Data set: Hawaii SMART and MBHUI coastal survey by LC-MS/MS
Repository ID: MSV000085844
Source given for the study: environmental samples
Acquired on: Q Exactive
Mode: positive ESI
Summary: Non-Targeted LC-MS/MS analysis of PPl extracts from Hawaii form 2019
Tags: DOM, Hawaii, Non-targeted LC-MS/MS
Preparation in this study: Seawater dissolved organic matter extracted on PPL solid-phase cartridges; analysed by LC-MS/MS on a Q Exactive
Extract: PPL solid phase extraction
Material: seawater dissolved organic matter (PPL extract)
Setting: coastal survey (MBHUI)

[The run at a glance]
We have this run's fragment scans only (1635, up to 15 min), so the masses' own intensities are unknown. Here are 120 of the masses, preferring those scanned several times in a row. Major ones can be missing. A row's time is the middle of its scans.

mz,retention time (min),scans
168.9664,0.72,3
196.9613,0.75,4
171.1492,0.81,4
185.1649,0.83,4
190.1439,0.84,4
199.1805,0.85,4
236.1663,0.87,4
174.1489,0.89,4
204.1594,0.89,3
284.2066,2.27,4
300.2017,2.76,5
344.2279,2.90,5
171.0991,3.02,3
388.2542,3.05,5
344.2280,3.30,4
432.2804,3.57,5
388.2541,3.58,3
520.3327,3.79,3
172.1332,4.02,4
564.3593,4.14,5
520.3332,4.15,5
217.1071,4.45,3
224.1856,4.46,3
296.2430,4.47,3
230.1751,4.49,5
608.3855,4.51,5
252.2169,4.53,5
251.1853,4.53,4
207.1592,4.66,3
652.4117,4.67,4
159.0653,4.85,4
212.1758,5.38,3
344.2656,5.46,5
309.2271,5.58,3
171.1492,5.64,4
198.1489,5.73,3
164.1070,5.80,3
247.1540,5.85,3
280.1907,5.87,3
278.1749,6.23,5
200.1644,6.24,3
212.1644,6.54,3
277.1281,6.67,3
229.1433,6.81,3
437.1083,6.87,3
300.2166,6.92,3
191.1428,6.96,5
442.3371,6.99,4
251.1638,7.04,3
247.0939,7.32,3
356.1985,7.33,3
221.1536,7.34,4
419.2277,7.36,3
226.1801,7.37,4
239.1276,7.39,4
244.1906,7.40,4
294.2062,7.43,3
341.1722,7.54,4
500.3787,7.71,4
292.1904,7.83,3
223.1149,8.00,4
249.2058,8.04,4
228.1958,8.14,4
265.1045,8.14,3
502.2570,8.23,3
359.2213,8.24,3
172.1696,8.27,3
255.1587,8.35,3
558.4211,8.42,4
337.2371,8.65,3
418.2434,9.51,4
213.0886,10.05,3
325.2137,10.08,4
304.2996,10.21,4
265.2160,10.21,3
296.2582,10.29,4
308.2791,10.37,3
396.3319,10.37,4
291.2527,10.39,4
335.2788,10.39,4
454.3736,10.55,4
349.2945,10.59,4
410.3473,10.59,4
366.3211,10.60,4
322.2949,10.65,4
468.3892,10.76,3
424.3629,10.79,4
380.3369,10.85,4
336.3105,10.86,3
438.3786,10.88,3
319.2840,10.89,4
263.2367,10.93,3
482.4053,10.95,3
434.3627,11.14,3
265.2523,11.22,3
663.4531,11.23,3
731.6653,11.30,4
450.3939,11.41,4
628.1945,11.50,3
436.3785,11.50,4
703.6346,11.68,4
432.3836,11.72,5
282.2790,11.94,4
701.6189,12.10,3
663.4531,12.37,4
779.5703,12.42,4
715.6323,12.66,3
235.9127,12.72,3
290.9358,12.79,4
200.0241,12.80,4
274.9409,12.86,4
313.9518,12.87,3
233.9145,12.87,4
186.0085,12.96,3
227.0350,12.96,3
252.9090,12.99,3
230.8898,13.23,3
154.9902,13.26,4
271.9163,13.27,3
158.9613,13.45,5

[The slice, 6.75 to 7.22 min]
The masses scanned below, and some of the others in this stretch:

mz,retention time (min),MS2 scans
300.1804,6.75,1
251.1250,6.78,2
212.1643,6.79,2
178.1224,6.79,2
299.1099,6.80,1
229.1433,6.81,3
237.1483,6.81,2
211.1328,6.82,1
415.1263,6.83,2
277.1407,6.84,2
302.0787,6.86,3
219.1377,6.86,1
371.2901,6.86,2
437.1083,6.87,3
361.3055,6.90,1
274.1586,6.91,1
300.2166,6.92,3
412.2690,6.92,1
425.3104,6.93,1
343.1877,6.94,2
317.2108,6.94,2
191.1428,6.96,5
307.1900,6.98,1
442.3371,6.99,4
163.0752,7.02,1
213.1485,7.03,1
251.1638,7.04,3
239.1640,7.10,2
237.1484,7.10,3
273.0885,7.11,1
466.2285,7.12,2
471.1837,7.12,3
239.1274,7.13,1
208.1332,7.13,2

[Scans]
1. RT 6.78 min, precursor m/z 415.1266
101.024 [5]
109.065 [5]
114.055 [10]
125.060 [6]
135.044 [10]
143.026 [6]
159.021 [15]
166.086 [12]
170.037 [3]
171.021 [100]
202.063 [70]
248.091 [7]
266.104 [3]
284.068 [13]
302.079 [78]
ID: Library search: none. Candidate ion formulas, none certain: C18H24ClN2O7+ 0.08. By mass alone: 125.060 C7H9O2+, 114.055 C5H8NO2+.

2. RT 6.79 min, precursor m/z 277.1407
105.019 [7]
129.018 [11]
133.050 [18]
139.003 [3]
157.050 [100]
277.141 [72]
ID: Best ion formula, uncertain: C14H22NaO4+. This scan alone may not settle the call.
Peak formulas, by exact mass: m/z 105.019 C3H5O4+ | m/z 129.018 C5H5O4+ | m/z 133.050 C5H9O4+ | m/z 157.050 C7H9O4+ | m/z 277.141 C14H22NaO4+ (precursor)

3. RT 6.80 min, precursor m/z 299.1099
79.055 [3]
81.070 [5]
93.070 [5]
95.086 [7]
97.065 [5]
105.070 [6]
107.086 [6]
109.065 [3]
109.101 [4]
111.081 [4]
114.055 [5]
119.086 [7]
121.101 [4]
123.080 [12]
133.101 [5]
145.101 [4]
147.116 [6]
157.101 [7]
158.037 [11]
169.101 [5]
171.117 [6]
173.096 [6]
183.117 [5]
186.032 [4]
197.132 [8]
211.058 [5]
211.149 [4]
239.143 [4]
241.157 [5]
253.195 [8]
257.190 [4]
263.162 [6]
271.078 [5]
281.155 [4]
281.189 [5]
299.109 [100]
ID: Likely Triethyl citrate, CCOC(=O)CC(O)(CC(=O)OCC)C(=O)OCC or a close isomer (C12H20O7, [M+Na]+).
Chance of each structure for C12H20O7 [M+Na]+: Triethyl citrate, CCOC(=O)CC(O)(CC(=O)OCC)C(=O)OCC 35% | other 65%
Peak formulas, by exact mass: m/z 79.055 C6H7+ | m/z 81.070 C6H9+ | m/z 93.070 C7H9+ | m/z 95.086 C7H11+ | m/z 97.065 C6H9O+ | m/z 105.070 C8H9+ | m/z 107.086 C8H11+ | m/z 109.065 C7H9O+ | m/z 109.101 C8H13+ | m/z 111.081 C7H11O+ | m/z 119.086 C9H11+ | m/z 121.101 C9H13+ | m/z 123.080 C8H11O+ | m/z 133.101 C10H13+ | m/z 145.101 C11H13+ | m/z 147.116 C11H15+ | m/z 157.101 C12H13+ | m/z 158.037 C10H6O2+• | m/z 211.058 C8H12NaO5+ (C4H8O2 lost) | m/z 271.078 C10H16NaO7+ (C2H4 lost) | m/z 299.109 C12H20NaO7+ (precursor)

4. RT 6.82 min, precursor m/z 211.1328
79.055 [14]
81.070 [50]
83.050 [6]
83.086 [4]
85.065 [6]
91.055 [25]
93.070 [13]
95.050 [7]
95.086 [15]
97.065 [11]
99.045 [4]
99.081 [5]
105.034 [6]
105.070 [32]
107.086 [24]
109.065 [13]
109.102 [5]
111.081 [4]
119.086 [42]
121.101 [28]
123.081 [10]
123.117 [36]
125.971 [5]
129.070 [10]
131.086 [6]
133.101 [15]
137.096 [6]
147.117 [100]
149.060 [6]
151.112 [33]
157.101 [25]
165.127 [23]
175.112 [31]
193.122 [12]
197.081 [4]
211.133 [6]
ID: A weak lead: FA 12:2;O2, C12H20O4, [M+H-H2O]+.
Peak formulas, by exact mass: m/z 79.055 C6H7+ | m/z 81.070 C6H9+ | m/z 83.050 C5H7O+ | m/z 83.086 C6H11+ | m/z 85.065 C5H9O+ | m/z 91.055 C7H7+ | m/z 93.070 C7H9+ | m/z 95.050 C6H7O+ | m/z 95.086 C7H11+ | m/z 97.065 C6H9O+ | m/z 99.045 C5H7O2+ | m/z 99.081 C6H11O+ | m/z 105.034 C7H5O+ | m/z 105.070 C8H9+ | m/z 107.086 C8H11+ | m/z 109.065 C7H9O+ | m/z 109.102 C8H13+ | m/z 111.081 C7H11O+ | m/z 119.086 C9H11+ (C3H8O3 lost) | m/z 121.101 C9H13+ (C3H6O3 lost) | m/z 123.081 C8H11O+ (C4H8O2 lost) | m/z 123.117 C9H15+ (C3H4O3 lost) | m/z 129.070 C10H9+ | m/z 131.086 C10H11+ | m/z 133.101 C10H13+ (C2H6O3 lost) | m/z 137.096 C9H13O+ (C3H6O2 lost) | m/z 147.117 C11H15+ (CH2O2 + H2O lost) | m/z 149.060 C9H9O2+ | m/z 151.112 C10H15O+ (C2H4O2 lost) | m/z 157.101 C12H13+ (3 H2O lost) | m/z 165.127 C11H17O+ (CH2O2 lost) | m/z 175.112 C12H15O+ (2 H2O lost) | m/z 193.122 C12H17O2+ (H2O lost) | m/z 211.133 C12H19O3+ (precursor)

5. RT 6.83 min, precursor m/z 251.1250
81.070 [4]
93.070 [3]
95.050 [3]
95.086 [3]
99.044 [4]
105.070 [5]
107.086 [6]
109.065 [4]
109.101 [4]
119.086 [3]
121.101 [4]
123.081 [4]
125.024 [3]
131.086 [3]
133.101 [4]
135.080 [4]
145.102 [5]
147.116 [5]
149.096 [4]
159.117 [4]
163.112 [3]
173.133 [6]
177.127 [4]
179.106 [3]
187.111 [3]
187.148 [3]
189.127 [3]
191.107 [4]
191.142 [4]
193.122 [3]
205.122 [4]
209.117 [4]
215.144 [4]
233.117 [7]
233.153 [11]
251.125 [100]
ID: Best ion formula, uncertain: C12H20NaO4+.
Peak formulas, by exact mass: m/z 81.070 C6H9+ | m/z 93.070 C7H9+ | m/z 95.050 C6H7O+ | m/z 95.086 C7H11+ | m/z 99.044 C5H7O2+ | m/z 105.070 C8H9+ | m/z 107.086 C8H11+ | m/z 109.065 C7H9O+ | m/z 109.101 C8H13+ | m/z 119.086 C9H11+ | m/z 121.101 C9H13+ | m/z 123.081 C8H11O+ | m/z 125.024 C6H5O3+ | m/z 131.086 C10H11+ | m/z 133.101 C10H13+ | m/z 135.080 C9H11O+ | m/z 145.102 C11H13+ | m/z 147.116 C11H15+ | m/z 149.096 C10H13O+ | m/z 159.117 C12H15+ | m/z 163.112 C11H15O+ | m/z 177.127 C12H17O+ | m/z 191.107 C12H15O2+ | m/z 193.122 C12H17O2+ | m/z 209.117 C12H17O3+ | m/z 251.125 C12H20NaO4+ (precursor)

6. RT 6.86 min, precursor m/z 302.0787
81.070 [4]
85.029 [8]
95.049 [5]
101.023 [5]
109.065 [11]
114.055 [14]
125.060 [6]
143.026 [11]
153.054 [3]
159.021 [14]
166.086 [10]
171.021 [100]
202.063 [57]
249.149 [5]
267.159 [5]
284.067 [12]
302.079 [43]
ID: Best ion formula, uncertain: C13H17ClNO5+.
Peak formulas, by exact mass: m/z 81.070 C6H9+ | m/z 85.029 C4H5O2+ | m/z 95.049 C6H7O+ | m/z 101.023 C4H5O3+ | m/z 109.065 C7H9O+ | m/z 114.055 C5H8NO2+ | m/z 125.060 C7H9O2+ | m/z 143.026 C7H8ClO+ | m/z 159.021 C7H8ClO2+ | m/z 166.086 C9H12NO2+ | m/z 171.021 C8H8ClO2+ | m/z 202.063 C9H13ClNO2+ | m/z 302.079 C13H17ClNO5+ (precursor)

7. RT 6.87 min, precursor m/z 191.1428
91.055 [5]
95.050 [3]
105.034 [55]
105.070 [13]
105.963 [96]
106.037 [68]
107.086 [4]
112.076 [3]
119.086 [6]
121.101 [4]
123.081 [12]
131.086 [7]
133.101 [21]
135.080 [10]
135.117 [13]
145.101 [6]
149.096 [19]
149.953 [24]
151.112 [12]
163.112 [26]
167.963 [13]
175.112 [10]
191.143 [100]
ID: Best ion formula, uncertain: C13H19O+.

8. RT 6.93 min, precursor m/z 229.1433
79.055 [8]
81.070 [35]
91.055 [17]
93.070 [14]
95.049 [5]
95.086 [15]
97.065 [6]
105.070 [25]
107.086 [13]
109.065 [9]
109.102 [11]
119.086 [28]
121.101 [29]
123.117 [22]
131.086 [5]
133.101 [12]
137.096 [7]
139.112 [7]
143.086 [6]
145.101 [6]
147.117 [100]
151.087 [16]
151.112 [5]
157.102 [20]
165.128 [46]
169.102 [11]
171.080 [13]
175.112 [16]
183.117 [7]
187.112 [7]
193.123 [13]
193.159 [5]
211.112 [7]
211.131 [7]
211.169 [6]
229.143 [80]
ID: Appears at about the same time as scan 4, and the two masses fit one molecule, C12H20O4, as [M+H-H2O]+ there and [M+H]+ here. That would make the ion C12H21O4+.
Peak formulas, by exact mass: m/z 79.055 C6H7+ | m/z 81.070 C6H9+ | m/z 91.055 C7H7+ | m/z 93.070 C7H9+ | m/z 95.049 C6H7O+ | m/z 95.086 C7H11+ | m/z 97.065 C6H9O+ | m/z 105.070 C8H9+ | m/z 107.086 C8H11+ | m/z 109.065 C7H9O+ | m/z 109.102 C8H13+ | m/z 119.086 C9H11+ | m/z 121.101 C9H13+ | m/z 123.117 C9H15+ | m/z 131.086 C10H11+ | m/z 133.101 C10H13+ | m/z 137.096 C9H13O+ (C3H8O3 lost) | m/z 139.112 C9H15O+ (C3H6O3 lost) | m/z 143.086 C11H11+ | m/z 145.101 C11H13+ | m/z 147.117 C11H15+ | m/z 151.112 C10H15O+ (C2H6O3 lost) | m/z 157.102 C12H13+ | m/z 165.128 C11H17O+ (CH2O2 + H2O lost) | m/z 175.112 C12H15O+ (3 H2O lost) | m/z 193.123 C12H17O2+ (2 H2O lost) | m/z 229.143 C12H21O4+ (precursor)

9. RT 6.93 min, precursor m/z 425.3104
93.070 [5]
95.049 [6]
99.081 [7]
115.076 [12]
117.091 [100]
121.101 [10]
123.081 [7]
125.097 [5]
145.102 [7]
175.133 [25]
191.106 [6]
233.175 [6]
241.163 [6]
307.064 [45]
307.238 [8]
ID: Tentatively PPG (7), CC(O)COC(C)COC(C)COC(C)COC(C)COC(C)COC(C)CO (C21H44O8, [M+H]+). Likely class: Organooxygen compounds.
Chance of each structure for C21H44O8 [M+H]+: PPG (7), CC(O)COC(C)COC(C)COC(C)COC(C)COC(C)COC(C)CO 64% | other 36%
Peak formulas, by exact mass: m/z 93.070 C7H9+ | m/z 95.049 C6H7O+ | m/z 99.081 C6H11O+ | m/z 115.076 C6H11O2+ | m/z 117.091 C6H13O2+ | m/z 121.101 C9H13+ | m/z 123.081 C8H11O+ | m/z 125.097 C8H13O+ | m/z 145.102 C11H13+ | m/z 175.133 C9H19O3+ | m/z 233.175 C12H25O4+

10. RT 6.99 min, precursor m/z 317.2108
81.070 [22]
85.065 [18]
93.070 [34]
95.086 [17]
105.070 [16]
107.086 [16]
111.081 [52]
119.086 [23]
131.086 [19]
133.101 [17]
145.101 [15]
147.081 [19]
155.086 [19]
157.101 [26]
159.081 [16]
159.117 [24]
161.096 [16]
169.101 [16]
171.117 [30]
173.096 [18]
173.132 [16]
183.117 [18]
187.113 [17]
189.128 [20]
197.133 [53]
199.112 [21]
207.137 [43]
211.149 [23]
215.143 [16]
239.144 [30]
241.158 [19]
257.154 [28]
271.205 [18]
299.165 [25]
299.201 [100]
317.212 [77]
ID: The ion is C20H29O3+.
Peak formulas, by exact mass: m/z 81.070 C6H9+ | m/z 85.065 C5H9O+ | m/z 93.070 C7H9+ | m/z 95.086 C7H11+ | m/z 105.070 C8H9+ | m/z 107.086 C8H11+ | m/z 111.081 C7H11O+ | m/z 119.086 C9H11+ | m/z 131.086 C10H11+ | m/z 133.101 C10H13+ | m/z 145.101 C11H13+ | m/z 147.081 C10H11O+ | m/z 155.086 C12H11+ | m/z 157.101 C12H13+ | m/z 159.081 C11H11O+ | m/z 159.117 C12H15+ | m/z 161.096 C11H13O+ | m/z 169.101 C13H13+ | m/z 171.117 C13H15+ | m/z 173.096 C12H13O+ | m/z 173.132 C13H17+ | m/z 183.117 C14H15+ | m/z 187.113 C13H15O+ | m/z 189.128 C13H17O+ | m/z 197.133 C15H17+ | m/z 199.112 C14H15O+ | m/z 211.149 C16H19+ | m/z 215.143 C15H19O+ | m/z 239.144 C17H19O+ | m/z 257.154 C17H21O2+ (C3H8O lost) | m/z 271.205 C19H27O+ (CH2O2 lost) | m/z 299.201 C20H27O2+ (H2O lost) | m/z 317.212 C20H29O3+ (precursor)

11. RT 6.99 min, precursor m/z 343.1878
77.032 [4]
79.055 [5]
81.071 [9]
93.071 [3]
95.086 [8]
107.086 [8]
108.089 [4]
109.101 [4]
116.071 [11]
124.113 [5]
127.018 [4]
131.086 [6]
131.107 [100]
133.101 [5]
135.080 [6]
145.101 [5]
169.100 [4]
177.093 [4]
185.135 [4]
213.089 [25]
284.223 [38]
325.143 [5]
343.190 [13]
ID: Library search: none. Formula: undetermined. By mass alone: 145.101 C11H13+, 131.107 C7H15O2+, 131.086 C10H11+, 124.113 C8H14N+, 116.071 C5H10NO2+, 107.086 C8H11+, 95.086 C7H11+, 81.071 C6H9+, 79.055 C6H7+.

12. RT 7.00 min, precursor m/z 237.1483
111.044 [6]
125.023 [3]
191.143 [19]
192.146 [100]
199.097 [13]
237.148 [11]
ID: Likely formula C14H20O3 ([M+H]+, ion C14H21O3+). Much of the strong signal is not assigned to this ion.

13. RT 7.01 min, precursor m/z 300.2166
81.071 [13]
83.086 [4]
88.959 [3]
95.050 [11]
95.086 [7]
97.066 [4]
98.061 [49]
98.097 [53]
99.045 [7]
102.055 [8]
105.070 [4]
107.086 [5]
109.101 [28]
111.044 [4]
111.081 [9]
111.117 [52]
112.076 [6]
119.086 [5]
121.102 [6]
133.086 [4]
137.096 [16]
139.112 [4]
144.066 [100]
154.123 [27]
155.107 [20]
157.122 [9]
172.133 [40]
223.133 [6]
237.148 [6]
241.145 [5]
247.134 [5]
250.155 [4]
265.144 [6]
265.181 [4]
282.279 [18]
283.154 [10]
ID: The ion is C16H30NO4+.
Peak formulas, by exact mass: m/z 81.071 C6H9+ | m/z 95.050 C6H7O+ | m/z 95.086 C7H11+ | m/z 98.061 C5H8NO+ | m/z 98.097 C6H12N+ | m/z 99.045 C5H7O2+ | m/z 102.055 C4H8NO2+ | m/z 105.070 C8H9+ | m/z 107.086 C8H11+ | m/z 109.101 C8H13+ | m/z 111.044 C6H7O2+ | m/z 111.081 C7H11O+ | m/z 111.117 C8H15+ | m/z 112.076 C6H10NO+ | m/z 119.086 C9H11+ | m/z 121.102 C9H13+ | m/z 137.096 C9H13O+ | m/z 139.112 C9H15O+ | m/z 144.066 C6H10NO3+ | m/z 154.123 C9H16NO+ | m/z 155.107 C9H15O2+ | m/z 157.122 C9H17O2+ | m/z 172.133 C9H18NO2+ | m/z 223.133 C13H19O3+ | m/z 237.148 C14H21O3+ | m/z 241.145 C13H21O4+ (C3H9N lost)

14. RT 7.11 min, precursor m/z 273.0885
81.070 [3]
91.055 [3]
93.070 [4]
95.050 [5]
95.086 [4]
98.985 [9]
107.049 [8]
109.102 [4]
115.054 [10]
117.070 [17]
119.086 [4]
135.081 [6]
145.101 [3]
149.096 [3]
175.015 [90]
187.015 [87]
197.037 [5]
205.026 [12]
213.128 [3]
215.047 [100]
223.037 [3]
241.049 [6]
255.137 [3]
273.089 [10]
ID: Best ion formula, uncertain: C12H18O5P+.
Peak formulas, by exact mass: m/z 95.050 C6H7O+ | m/z 98.985 H4O4P+ | m/z 107.049 C7H7O+ | m/z 115.054 C9H7+ | m/z 117.070 C9H9+ | m/z 119.086 C9H11+ | m/z 135.081 C9H11O+ | m/z 175.015 C6H8O4P+ (C6H10O lost) | m/z 187.015 C7H8O4P+ (C5H10O lost) | m/z 197.037 C9H10O3P+ (C3H8O2 lost) | m/z 205.026 C7H10O5P+ (C5H8 lost) | m/z 215.047 C9H12O4P+ (C3H6O lost) | m/z 273.089 C12H18O5P+ (precursor)

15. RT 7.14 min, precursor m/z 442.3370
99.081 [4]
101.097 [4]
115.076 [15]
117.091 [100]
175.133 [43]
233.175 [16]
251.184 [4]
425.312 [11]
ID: This mass peaks at the same time as that of scan 9, and the two masses fit one molecule, C21H44O8, as [M+H]+ there and [M+NH4]+ here. [M+NH4]+ of C21H44O8, probably PPG (7), CC(O)COC(C)COC(C)COC(C)COC(C)COC(C)COC(C)CO. Likely class: Organooxygen compounds.
Chance of each structure for C21H44O8 [M+NH4]+: PPG (7), CC(O)COC(C)COC(C)COC(C)COC(C)COC(C)COC(C)CO 76% | CC(O)COCC(C)OCC(C)OCC(C)OCC(C)OCC(C)OCC(C)O 4% | other 20%
Peak formulas, by exact mass: m/z 99.081 C6H11O+ | m/z 115.076 C6H11O2+ | m/z 117.091 C6H13O2+ | m/z 175.133 C9H19O3+ | m/z 233.175 C12H25O4+ | m/z 425.312 C21H45O8+ (NH3 lost)

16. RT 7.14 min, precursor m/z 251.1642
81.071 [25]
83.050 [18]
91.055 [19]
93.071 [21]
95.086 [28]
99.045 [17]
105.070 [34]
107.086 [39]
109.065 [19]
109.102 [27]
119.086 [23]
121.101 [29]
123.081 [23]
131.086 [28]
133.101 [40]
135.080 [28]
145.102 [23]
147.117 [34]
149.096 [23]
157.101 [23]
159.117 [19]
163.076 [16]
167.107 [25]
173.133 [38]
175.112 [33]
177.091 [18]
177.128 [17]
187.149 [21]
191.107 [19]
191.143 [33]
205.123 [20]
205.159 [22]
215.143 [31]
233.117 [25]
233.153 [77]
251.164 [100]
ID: The ion is C15H23O3+.
Peak formulas, by exact mass: m/z 81.071 C6H9+ | m/z 83.050 C5H7O+ | m/z 91.055 C7H7+ | m/z 93.071 C7H9+ | m/z 95.086 C7H11+ | m/z 99.045 C5H7O2+ | m/z 105.070 C8H9+ | m/z 107.086 C8H11+ | m/z 109.065 C7H9O+ | m/z 109.102 C8H13+ | m/z 119.086 C9H11+ | m/z 121.101 C9H13+ | m/z 123.081 C8H11O+ | m/z 131.086 C10H11+ | m/z 133.101 C10H13+ | m/z 135.080 C9H11O+ | m/z 145.102 C11H13+ | m/z 147.117 C11H15+ | m/z 149.096 C10H13O+ | m/z 157.101 C12H13+ | m/z 159.117 C12H15+ (C3H8O3 lost) | m/z 163.076 C10H11O2+ (C5H12O lost) | m/z 167.107 C10H15O2+ (C5H8O lost) | m/z 173.133 C13H17+ (C2H6O3 lost) | m/z 175.112 C12H15O+ (C3H8O2 lost) | m/z 177.091 C11H13O2+ (C4H10O lost) | m/z 177.128 C12H17O+ (C3H6O2 lost) | m/z 187.149 C14H19+ (CH2O2 + H2O lost) | m/z 191.107 C12H15O2+ (C3H8O lost) | m/z 191.143 C13H19O+ (C2H4O2 lost) | m/z 205.123 C13H17O2+ (C2H6O lost) | m/z 205.159 C14H21O+ (CH2O2 lost) | m/z 215.143 C15H19O+ (2 H2O lost) | m/z 233.153 C15H21O2+ (H2O lost) | m/z 251.164 C15H23O3+ (precursor)

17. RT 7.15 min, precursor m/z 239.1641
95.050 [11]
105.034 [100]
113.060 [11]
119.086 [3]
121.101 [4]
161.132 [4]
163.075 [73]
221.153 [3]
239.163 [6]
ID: The ion is C14H23O3+.
Peak formulas, by exact mass: m/z 95.050 C6H7O+ | m/z 105.034 C7H5O+ | m/z 113.060 C6H9O2+ | m/z 239.163 C14H23O3+ (precursor)

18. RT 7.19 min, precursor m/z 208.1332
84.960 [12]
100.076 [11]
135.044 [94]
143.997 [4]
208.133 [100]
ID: The ion is C12H18NO2+. Likely class: Benzene and substituted derivatives.
Peak formulas, by exact mass: m/z 100.076 C5H10NO+ | m/z 135.044 C8H7O2+ (C4H11N lost) | m/z 208.133 C12H18NO2+ (precursor)

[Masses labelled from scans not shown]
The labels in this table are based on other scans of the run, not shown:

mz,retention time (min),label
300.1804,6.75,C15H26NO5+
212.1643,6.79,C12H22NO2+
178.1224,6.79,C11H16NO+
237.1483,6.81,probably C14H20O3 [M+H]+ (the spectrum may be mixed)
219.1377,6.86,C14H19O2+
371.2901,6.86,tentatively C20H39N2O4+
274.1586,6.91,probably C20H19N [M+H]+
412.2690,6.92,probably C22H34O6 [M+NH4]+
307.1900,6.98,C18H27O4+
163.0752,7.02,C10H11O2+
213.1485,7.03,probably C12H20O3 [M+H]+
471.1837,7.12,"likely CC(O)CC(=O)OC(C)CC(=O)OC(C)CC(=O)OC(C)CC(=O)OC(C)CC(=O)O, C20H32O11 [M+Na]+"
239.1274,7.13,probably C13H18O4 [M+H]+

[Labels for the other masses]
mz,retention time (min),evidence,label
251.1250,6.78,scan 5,tentatively C12H20NaO4+
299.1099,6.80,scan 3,"likely Triethyl citrate or an isomer, C12H20O7 [M+Na]+, usually a lab contaminant"
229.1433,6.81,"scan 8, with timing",probably [M+H]+ of the molecule that gives 211.1328 (tentatively FA 12:2;O2)
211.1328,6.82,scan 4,"tentatively FA 12:2;O2, C12H20O4 [M+H-H2O]+"
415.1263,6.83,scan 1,not assigned
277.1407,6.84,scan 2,tentatively C14H22NaO4+
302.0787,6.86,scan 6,tentatively C13H17ClNO5+
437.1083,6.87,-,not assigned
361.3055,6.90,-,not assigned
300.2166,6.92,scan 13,C16H30NO4+
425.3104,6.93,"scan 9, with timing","probably [M+H]+ of the molecule that gives 442.3371 (likely PPG (7)), usually a lab contaminant"
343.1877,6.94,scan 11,not assigned
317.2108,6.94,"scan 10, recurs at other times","C20H29O3+ (perhaps background, or a peak's tail)"
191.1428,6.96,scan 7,tentatively C13H19O+
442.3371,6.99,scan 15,"likely PPG (7), C21H44O8 [M+NH4]+, usually a lab contaminant"
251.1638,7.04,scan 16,C15H23O3+
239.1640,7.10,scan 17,C14H23O3+
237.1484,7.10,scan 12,probably C14H20O3 [M+H]+ (the spectrum may be mixed)
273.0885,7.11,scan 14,tentatively C12H18O5P+
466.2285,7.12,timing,probably [M+NH4]+ of the molecule that gives 471.1837 (C20H32O11)
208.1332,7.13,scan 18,C12H18NO2+

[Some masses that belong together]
- At 6.82 min, 2 masses probably come from one molecule, tentatively FA 12:2;O2 (C12H20O4): 211.1328 [M+H-H2O]+ and 229.1433 [M+H]+.
- At 6.99 min, 2 masses probably come from one molecule, likely PPG (7) (C21H44O8), usually a lab contaminant: 442.3371 [M+NH4]+ and 425.3104 [M+H]+.
- At 7.12 min, 2 masses probably come from one molecule, likely CC(O)CC(=O)OC(C)CC(=O)OC(C)CC(=O)OC(C)CC(=O)OC(C)CC(=O)O (C20H32O11): 471.1837 [M+Na]+ and 466.2285 [M+NH4]+.